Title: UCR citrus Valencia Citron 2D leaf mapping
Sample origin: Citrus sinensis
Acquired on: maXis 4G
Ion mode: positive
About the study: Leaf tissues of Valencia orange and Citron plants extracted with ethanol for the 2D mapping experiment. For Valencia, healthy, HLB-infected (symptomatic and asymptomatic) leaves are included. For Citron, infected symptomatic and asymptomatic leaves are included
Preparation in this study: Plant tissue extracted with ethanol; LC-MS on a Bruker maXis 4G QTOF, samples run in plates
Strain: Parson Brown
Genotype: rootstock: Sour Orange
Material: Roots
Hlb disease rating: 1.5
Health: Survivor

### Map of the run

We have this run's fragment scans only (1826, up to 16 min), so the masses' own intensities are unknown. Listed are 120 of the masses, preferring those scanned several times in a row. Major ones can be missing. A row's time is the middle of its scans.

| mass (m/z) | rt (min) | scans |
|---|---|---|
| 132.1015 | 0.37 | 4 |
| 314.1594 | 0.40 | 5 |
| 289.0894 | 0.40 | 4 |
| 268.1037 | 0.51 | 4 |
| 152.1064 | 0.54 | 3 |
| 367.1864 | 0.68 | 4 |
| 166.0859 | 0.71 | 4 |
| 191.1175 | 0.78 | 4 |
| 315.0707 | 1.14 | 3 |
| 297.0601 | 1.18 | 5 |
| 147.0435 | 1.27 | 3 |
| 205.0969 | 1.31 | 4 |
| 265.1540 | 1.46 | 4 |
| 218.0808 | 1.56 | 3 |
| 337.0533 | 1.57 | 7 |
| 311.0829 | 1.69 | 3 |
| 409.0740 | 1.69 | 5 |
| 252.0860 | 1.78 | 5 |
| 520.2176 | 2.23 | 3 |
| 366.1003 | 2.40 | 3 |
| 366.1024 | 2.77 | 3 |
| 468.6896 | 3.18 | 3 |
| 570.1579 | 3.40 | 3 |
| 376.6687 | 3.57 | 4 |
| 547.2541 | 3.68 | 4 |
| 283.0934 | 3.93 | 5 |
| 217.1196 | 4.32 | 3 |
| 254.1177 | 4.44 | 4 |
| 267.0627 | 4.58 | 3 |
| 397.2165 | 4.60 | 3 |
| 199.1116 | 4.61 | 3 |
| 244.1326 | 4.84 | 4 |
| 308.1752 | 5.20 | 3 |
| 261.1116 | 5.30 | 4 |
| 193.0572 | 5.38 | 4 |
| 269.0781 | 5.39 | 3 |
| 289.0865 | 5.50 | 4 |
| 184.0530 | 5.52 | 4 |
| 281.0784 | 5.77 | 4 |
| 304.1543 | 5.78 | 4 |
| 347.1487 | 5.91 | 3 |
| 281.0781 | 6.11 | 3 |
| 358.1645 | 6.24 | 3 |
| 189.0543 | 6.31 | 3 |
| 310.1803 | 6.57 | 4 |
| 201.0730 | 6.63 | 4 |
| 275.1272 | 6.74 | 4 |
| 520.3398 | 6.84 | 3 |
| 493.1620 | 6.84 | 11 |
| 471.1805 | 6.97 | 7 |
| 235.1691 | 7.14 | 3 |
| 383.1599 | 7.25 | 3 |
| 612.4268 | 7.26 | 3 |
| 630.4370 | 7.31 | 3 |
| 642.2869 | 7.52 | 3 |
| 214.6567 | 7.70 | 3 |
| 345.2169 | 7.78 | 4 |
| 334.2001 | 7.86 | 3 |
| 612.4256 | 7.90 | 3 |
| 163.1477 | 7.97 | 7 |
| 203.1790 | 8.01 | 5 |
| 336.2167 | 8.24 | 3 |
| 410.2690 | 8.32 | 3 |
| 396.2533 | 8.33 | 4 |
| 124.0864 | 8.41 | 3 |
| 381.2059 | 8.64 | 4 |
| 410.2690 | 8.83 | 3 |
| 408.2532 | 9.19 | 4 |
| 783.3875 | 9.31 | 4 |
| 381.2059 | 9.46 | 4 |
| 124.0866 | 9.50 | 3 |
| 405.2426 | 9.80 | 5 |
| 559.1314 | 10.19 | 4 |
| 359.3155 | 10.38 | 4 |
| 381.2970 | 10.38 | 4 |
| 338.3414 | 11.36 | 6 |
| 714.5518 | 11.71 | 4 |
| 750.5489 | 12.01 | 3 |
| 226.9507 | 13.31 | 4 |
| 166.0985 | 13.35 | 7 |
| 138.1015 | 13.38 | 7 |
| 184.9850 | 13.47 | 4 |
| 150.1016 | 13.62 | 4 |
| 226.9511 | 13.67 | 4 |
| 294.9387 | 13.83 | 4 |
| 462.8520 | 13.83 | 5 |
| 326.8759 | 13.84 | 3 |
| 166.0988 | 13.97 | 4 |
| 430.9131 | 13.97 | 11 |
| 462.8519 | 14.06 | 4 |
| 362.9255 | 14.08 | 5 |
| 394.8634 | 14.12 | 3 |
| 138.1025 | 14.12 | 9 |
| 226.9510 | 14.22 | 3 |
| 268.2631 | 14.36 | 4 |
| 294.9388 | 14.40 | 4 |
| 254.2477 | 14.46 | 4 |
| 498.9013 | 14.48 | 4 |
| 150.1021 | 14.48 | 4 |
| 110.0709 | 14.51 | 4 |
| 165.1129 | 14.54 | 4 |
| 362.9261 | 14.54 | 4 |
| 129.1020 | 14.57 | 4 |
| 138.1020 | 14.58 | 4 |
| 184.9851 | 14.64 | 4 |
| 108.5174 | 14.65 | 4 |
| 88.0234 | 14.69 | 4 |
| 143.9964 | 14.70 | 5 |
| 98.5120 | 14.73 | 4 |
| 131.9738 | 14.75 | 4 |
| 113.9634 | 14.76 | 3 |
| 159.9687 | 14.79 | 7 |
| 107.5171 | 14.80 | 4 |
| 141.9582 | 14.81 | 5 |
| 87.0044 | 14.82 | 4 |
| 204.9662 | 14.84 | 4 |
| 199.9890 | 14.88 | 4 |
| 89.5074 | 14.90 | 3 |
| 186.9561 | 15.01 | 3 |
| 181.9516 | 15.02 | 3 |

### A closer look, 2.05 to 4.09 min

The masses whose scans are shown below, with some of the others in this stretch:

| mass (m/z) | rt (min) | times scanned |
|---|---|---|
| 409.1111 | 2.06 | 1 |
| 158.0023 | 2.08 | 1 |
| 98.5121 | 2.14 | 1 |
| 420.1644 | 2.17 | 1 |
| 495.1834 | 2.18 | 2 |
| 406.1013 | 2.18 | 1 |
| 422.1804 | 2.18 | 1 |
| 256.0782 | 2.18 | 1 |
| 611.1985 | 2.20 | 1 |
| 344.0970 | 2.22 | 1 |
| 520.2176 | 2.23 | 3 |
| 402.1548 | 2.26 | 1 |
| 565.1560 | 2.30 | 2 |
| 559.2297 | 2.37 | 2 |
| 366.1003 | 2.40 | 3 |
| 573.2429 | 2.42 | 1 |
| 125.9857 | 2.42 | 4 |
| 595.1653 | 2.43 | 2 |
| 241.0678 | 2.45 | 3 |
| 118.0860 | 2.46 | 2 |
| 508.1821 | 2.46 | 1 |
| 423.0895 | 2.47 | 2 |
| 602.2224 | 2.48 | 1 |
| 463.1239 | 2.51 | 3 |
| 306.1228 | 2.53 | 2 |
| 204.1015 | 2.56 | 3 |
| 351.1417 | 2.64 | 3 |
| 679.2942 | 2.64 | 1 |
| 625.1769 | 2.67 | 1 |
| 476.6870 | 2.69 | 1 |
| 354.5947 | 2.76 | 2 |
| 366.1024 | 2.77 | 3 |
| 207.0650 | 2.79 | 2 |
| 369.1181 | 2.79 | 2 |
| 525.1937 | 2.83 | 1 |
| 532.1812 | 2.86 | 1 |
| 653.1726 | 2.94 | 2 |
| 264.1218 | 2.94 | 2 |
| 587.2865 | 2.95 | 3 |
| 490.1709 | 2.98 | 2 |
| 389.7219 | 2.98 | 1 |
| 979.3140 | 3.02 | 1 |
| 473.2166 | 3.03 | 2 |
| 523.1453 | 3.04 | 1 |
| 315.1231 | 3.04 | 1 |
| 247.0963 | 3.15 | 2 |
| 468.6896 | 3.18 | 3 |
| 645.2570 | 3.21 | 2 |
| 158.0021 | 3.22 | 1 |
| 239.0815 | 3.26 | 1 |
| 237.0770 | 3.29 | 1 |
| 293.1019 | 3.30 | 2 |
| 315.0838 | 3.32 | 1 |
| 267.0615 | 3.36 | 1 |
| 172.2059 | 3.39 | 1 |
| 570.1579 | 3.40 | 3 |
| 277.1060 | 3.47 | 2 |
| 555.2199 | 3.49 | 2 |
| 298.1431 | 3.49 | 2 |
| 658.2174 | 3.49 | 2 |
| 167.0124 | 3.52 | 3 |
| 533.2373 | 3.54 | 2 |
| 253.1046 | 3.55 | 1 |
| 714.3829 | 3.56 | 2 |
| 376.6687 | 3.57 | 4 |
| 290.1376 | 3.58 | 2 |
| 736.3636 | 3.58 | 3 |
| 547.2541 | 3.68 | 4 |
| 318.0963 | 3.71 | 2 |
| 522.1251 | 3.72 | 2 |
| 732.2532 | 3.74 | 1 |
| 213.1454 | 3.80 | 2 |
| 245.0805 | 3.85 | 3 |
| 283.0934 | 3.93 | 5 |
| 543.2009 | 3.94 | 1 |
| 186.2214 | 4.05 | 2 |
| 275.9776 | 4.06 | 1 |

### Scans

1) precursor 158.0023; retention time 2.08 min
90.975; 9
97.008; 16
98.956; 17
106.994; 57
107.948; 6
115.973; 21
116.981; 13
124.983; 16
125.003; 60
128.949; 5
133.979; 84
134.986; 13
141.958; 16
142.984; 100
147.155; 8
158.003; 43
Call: Likely inorganic or metal-containing ion. Confidence 0.80.

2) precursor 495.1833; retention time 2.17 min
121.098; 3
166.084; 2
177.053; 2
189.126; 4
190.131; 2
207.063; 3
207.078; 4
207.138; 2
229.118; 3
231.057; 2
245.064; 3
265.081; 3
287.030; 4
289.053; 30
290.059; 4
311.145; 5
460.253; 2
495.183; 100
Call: Ion formula probably C22H32NaO11+. Confidence 0.58.
Annotated peaks: 207.078 C13H12NaO+; 207.138 C13H19O2+; 229.118 C13H18NaO2+; 311.145 C14H24NaO6+ (C8H8O5 lost); 495.183 C22H32NaO11+ precursor

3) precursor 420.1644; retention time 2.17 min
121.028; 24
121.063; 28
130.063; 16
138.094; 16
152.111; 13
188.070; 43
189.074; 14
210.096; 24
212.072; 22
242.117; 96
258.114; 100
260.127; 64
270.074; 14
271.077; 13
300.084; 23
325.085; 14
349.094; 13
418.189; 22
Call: Ion formula probably C21H26NO8+. Confidence 0.63.
Annotated peaks: 121.028 C7H5O2+; 121.063 C8H9O+; 188.070 C11H10NO2+; 210.096 C7H16NO6+; 212.072 C13H10NO2+; 242.117 C15H16NO2+ (C6H10O6 lost); 258.114 C15H16NO3+ (C6H10O5 lost); 260.127 C15H18NO3+ (C6H8O5 lost); 271.077 C19H11O2+

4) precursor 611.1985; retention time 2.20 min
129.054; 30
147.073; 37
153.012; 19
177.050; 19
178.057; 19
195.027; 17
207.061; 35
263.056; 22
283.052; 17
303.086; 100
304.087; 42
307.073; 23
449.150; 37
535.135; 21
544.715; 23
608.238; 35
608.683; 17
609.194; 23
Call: Tentatively Hesperidin, COc1ccc(C2CC(=O)c3c(O)cc(OC4OC(COC5OC(C)C(O)C(O)C5O)C(O)C(O)C4O)cc3O2)cc1O or a related isomer (C28H34O15, [M+H]+).

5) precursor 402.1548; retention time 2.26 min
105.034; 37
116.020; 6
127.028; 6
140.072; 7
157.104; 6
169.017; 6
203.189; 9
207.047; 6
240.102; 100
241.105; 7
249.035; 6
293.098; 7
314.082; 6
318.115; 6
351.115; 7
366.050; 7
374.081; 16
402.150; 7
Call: Ion formula probably C21H24NO7+. Confidence 0.57.
Annotated peaks: 105.034 C7H5O+; 240.102 C15H14NO2+ (C6H10O5 lost); 314.082 C20H12NO3+; 318.115 C20H16NO3+; 402.150 C21H24NO7+ precursor

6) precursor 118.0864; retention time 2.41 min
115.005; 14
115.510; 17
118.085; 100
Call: The ion is C5H12NO2+. A better scan would help confirm this.

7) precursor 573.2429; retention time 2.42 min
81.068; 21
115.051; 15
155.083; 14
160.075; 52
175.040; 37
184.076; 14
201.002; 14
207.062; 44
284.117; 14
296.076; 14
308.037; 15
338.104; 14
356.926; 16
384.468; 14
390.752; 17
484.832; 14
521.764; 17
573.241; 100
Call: Ion formula probably C29H37N2O10+. A better scan would help confirm this. Confidence 0.73.
Annotated peaks: 81.068 C6H9+; 115.051 C4H7N2O2+; 160.075 C10H10NO+; 175.040 C10H7O3+; 184.076 C12H10NO+; 201.002 C7H5O7+; 207.062 C6H11N2O6+; 296.076 C13H14NO7+; 338.104 C19H16NO5+; 573.241 C29H37N2O10+ precursor

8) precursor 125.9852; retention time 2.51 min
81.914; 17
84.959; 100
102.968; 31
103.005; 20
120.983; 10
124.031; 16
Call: Probably not a sample metabolite as such: calcium adduct ion, CaC3H4NO2+. Confidence 0.65.

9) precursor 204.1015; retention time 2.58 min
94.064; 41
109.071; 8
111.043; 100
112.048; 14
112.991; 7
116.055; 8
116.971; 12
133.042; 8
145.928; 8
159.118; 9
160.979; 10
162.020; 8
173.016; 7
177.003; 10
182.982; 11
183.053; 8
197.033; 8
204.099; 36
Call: Likely formula C12H13NO2 ([M+H]+, ion C12H14NO2+). Confidence 0.81.
Annotated peaks: 94.064 C6H8N+ (C6H6O2 lost); 111.043 C6H7O2+ (C6H7N lost)

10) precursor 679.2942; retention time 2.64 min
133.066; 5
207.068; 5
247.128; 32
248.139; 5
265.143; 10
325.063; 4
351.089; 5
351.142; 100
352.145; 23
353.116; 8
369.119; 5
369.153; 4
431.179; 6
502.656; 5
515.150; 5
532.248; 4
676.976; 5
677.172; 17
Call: Ion formula probably C32H48NaO14+. Confidence 0.60.
Annotated peaks: 369.119 C17H21O9+; 431.179 C16H31O13+

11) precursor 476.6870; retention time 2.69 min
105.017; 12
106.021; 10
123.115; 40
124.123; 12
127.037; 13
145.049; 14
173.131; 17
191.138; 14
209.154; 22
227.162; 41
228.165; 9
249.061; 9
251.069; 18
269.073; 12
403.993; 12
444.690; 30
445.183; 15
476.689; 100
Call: Low-mass fragments fit 105.017 C3H5O4+. No formula scored well. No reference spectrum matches.

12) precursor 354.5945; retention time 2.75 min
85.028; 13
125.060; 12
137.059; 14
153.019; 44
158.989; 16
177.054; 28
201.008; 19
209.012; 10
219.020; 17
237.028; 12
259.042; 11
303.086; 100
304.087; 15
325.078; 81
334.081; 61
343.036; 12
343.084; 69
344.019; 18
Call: Low-mass fragments fit 85.028 C4H5O2+. No formula scored well. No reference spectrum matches.

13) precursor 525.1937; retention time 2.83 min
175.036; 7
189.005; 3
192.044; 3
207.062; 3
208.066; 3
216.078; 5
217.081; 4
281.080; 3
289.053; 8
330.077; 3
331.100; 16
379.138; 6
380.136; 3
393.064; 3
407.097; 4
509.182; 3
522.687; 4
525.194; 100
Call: Ion formula probably C25H33O12+. A better scan would help confirm this.

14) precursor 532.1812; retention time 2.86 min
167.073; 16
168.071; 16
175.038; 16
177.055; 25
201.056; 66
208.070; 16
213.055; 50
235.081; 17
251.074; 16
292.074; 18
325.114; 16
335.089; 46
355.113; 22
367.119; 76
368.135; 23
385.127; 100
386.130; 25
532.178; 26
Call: Ion formula probably C26H30NO11+. Confidence 0.84.
Annotated peaks: 175.038 C10H7O3+; 177.055 C10H9O3+; 201.056 C12H9O3+; 213.055 C13H9O3+; 235.081 C9H15O7+; 251.074 C9H15O8+; 325.114 C12H21O10+; 335.089 C20H15O5+ (C6H15NO6 lost); 367.119 C21H19O6+ (C5H11NO5 lost); 368.135 C17H22NO8+ (C9H8O3 lost); 385.127 C21H21O7+ (C5H9NO4 lost); 532.178 C26H30NO11+ precursor

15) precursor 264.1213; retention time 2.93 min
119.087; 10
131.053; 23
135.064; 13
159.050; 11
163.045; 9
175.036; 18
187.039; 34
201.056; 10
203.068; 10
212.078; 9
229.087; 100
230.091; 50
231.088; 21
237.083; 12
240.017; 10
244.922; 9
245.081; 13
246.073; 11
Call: The ion is C14H18NO4+. A better scan would help confirm this. Confidence 0.94.
Annotated peaks: 119.087 C9H11+ (C5H7NO4 lost); 135.064 C5H11O4+ (C9H7N lost); 187.039 C11H7O3+; 201.056 C12H9O3+; 229.087 C14H13O3+ (H2O + NH3 lost)

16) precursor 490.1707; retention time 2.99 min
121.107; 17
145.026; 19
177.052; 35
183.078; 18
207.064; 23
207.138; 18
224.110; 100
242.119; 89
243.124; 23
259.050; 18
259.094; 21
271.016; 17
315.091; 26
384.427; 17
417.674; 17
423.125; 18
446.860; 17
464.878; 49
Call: Ion formula probably C24H28NO10+. A better scan would help confirm this. Some main peaks are unassigned, so the spectrum may be mixed.

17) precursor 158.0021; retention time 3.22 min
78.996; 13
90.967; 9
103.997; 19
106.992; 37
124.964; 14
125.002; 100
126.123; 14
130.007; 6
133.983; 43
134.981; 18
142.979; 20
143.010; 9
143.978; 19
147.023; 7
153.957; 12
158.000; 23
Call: Likely inorganic or metal-containing ion. Confidence 0.80.

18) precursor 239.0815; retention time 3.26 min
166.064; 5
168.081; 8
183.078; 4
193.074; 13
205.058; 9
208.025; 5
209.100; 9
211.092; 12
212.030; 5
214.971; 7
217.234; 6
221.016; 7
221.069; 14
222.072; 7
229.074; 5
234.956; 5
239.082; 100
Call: Likely formula C14H10N2O2 ([M+H]+, ion C14H11N2O2+).

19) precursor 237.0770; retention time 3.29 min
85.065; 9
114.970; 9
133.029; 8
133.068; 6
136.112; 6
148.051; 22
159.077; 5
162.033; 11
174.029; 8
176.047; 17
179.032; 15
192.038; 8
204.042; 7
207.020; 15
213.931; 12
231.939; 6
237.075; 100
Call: The ion is C12H13O5+. A better scan would help confirm this.

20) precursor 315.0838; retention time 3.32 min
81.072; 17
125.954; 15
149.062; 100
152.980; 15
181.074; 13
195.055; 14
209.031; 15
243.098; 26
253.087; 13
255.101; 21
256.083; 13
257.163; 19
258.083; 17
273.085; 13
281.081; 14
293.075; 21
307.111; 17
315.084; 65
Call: Ion formula probably C15H16NaO6+. A better scan would help confirm this. Some main peaks are unassigned, so the spectrum may be mixed.

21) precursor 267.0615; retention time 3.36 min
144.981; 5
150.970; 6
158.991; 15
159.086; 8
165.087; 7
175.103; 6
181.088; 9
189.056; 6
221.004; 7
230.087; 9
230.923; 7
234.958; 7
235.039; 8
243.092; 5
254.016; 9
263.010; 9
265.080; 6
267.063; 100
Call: The ion is C14H12NaO4+. Another ion of the same compound would help confirm this.

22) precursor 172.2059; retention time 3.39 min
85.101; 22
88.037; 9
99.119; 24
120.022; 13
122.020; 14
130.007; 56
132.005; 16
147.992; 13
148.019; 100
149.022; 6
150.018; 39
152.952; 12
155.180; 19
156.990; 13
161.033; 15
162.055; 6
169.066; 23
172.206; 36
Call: Ion formula probably C11H26N+. Some main peaks are unassigned, so the spectrum may be mixed.

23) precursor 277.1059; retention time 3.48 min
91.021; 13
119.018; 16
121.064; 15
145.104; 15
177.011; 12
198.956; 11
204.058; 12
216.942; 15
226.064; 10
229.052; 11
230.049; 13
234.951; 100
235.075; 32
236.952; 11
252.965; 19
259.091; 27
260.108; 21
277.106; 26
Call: Ion formula probably C15H17O5+. A better scan would help confirm this. Some main peaks are unassigned, so the spectrum may be mixed.

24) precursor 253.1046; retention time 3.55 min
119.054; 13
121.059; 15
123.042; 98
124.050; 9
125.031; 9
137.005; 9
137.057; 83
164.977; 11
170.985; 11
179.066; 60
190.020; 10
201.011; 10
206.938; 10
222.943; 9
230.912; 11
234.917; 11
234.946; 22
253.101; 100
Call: No formula scored well. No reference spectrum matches.

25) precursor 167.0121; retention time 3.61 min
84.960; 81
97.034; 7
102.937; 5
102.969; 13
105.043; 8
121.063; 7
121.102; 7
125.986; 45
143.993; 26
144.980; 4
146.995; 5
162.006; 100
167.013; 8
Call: Probably not a sample metabolite as such: calcium adduct ion, CaC5H7N2O2+. A better scan would help confirm this. Confidence 0.83.

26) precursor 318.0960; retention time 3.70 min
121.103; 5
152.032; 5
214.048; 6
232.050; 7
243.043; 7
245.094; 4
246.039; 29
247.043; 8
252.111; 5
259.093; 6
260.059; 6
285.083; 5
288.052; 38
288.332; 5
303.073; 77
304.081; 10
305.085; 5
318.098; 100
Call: Ion formula probably C16H16NO6+. Confidence 0.60.
Annotated peaks: 246.039 C12H8NO5+ (C4H8O lost); 288.052 C14H10NO6+ (C2H6 lost); 304.081 C15H14NO6+ (CH2 lost); 318.098 C16H16NO6+ precursor

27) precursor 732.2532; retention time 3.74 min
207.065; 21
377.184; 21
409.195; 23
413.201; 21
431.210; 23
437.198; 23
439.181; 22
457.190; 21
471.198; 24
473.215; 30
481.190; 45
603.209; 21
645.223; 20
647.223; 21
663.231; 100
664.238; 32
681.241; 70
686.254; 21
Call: Mass differences fit C5H7NO3 to 603.209. Ranked ion formulas (unconfirmed): C35H42NO16+ 0.13. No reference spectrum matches.

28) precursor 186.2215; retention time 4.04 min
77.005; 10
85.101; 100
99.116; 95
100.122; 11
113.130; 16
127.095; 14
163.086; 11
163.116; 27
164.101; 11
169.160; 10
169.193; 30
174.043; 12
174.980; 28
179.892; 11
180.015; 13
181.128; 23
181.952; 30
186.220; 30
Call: The ion is C12H28N+.

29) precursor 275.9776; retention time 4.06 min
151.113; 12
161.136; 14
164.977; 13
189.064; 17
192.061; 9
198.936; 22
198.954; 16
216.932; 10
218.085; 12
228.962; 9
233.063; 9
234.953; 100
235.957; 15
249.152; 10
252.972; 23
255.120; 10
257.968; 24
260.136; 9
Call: Likely inorganic or metal-containing ion. A better scan would help confirm this. Confidence 0.75.

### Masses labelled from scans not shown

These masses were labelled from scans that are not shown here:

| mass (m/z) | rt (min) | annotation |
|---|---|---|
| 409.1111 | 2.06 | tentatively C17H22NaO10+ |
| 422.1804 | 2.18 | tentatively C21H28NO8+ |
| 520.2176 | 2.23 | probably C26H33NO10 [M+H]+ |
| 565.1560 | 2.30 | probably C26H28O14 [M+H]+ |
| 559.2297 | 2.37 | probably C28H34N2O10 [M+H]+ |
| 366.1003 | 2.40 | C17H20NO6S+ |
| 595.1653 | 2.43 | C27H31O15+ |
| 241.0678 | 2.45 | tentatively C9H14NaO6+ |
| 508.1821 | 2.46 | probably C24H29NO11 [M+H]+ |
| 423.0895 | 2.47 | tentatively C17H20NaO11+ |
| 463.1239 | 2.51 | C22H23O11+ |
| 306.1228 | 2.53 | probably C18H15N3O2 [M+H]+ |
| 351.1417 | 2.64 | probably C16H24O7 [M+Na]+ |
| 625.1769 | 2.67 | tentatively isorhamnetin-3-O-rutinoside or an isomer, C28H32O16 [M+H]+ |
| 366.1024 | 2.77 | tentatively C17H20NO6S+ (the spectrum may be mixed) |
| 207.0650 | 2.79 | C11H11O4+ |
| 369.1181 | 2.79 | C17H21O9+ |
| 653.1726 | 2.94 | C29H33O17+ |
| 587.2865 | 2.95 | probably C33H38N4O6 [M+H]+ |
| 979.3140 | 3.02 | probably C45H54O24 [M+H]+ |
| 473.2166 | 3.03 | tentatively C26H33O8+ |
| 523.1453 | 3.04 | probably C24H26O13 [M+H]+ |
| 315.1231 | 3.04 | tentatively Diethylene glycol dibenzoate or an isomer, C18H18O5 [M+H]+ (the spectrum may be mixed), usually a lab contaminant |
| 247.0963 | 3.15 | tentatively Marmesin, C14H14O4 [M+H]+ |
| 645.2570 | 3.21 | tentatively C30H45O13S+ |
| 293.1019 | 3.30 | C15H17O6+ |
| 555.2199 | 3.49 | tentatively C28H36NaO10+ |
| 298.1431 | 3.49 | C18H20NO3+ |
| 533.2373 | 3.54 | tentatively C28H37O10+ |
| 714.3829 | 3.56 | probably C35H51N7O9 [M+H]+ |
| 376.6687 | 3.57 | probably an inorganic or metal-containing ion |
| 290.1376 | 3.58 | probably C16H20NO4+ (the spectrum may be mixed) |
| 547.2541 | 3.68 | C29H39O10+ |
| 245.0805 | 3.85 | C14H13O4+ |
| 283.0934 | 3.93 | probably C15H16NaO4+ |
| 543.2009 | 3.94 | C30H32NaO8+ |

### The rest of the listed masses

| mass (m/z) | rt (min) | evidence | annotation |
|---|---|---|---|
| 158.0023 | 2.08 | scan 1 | probably an inorganic or metal-containing ion |
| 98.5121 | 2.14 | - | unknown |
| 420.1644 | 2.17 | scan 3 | tentatively C21H26NO8+ |
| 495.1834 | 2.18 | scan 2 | tentatively C22H32NaO11+ |
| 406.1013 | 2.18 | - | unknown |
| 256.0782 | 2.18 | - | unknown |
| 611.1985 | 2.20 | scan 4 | tentatively Hesperidin or an isomer, C28H34O15 [M+H]+ |
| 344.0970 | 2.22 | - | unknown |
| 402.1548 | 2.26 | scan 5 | tentatively C21H24NO7+ |
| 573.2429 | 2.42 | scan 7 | tentatively C29H37N2O10+ |
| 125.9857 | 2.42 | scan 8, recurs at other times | probably a calcium adduct ion (perhaps background, or a peak's tail) |
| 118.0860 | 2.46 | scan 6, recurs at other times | probably C5H12NO2+ (perhaps background, or a peak's tail) |
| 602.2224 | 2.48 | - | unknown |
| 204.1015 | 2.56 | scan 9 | probably C12H13NO2 [M+H]+ |
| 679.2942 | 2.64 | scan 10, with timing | probably [2M+Na]+ of the molecule that gives 351.1417 (C16H24O7) |
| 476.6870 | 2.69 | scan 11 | unknown |
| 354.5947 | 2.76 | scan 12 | unknown |
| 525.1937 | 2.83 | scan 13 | tentatively C25H33O12+ |
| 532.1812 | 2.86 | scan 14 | tentatively C26H30NO11+ |
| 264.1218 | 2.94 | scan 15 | probably C14H18NO4+ |
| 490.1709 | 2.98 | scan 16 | tentatively C24H28NO10+ (the spectrum may be mixed) |
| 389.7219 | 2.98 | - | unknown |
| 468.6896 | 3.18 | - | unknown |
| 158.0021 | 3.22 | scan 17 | probably an inorganic or metal-containing ion |
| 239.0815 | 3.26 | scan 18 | probably C14H10N2O2 [M+H]+ |
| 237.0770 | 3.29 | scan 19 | probably C12H13O5+ |
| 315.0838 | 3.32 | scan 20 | tentatively C15H16NaO6+ (the spectrum may be mixed) |
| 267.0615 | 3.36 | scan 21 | probably C14H12NaO4+ |
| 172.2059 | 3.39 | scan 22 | tentatively C11H26N+ (the spectrum may be mixed) |
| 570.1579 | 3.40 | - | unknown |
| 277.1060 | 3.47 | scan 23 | tentatively C15H17O5+ (the spectrum may be mixed) |
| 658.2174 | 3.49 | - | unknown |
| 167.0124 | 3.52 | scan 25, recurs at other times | probably a calcium adduct ion (perhaps background, or a peak's tail) |
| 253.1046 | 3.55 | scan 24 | unknown |
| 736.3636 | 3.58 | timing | probably [M+Na]+ of the molecule that gives 714.3829 (C35H51N7O9) |
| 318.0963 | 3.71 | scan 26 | tentatively C16H16NO6+ |
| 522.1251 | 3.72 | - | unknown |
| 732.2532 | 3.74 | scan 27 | unknown |
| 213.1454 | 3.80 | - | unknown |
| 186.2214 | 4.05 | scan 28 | probably C12H28N+ |
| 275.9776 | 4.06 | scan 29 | probably an inorganic or metal-containing ion |

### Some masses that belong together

- At 2.64 min, 2 masses probably come from one molecule, C16H24O7: 351.1417 [M+Na]+ and 679.2942 [2M+Na]+.
- At 3.56 min, 2 masses probably come from one molecule, C35H51N7O9: 714.3829 [M+H]+ and 736.3636 [M+Na]+.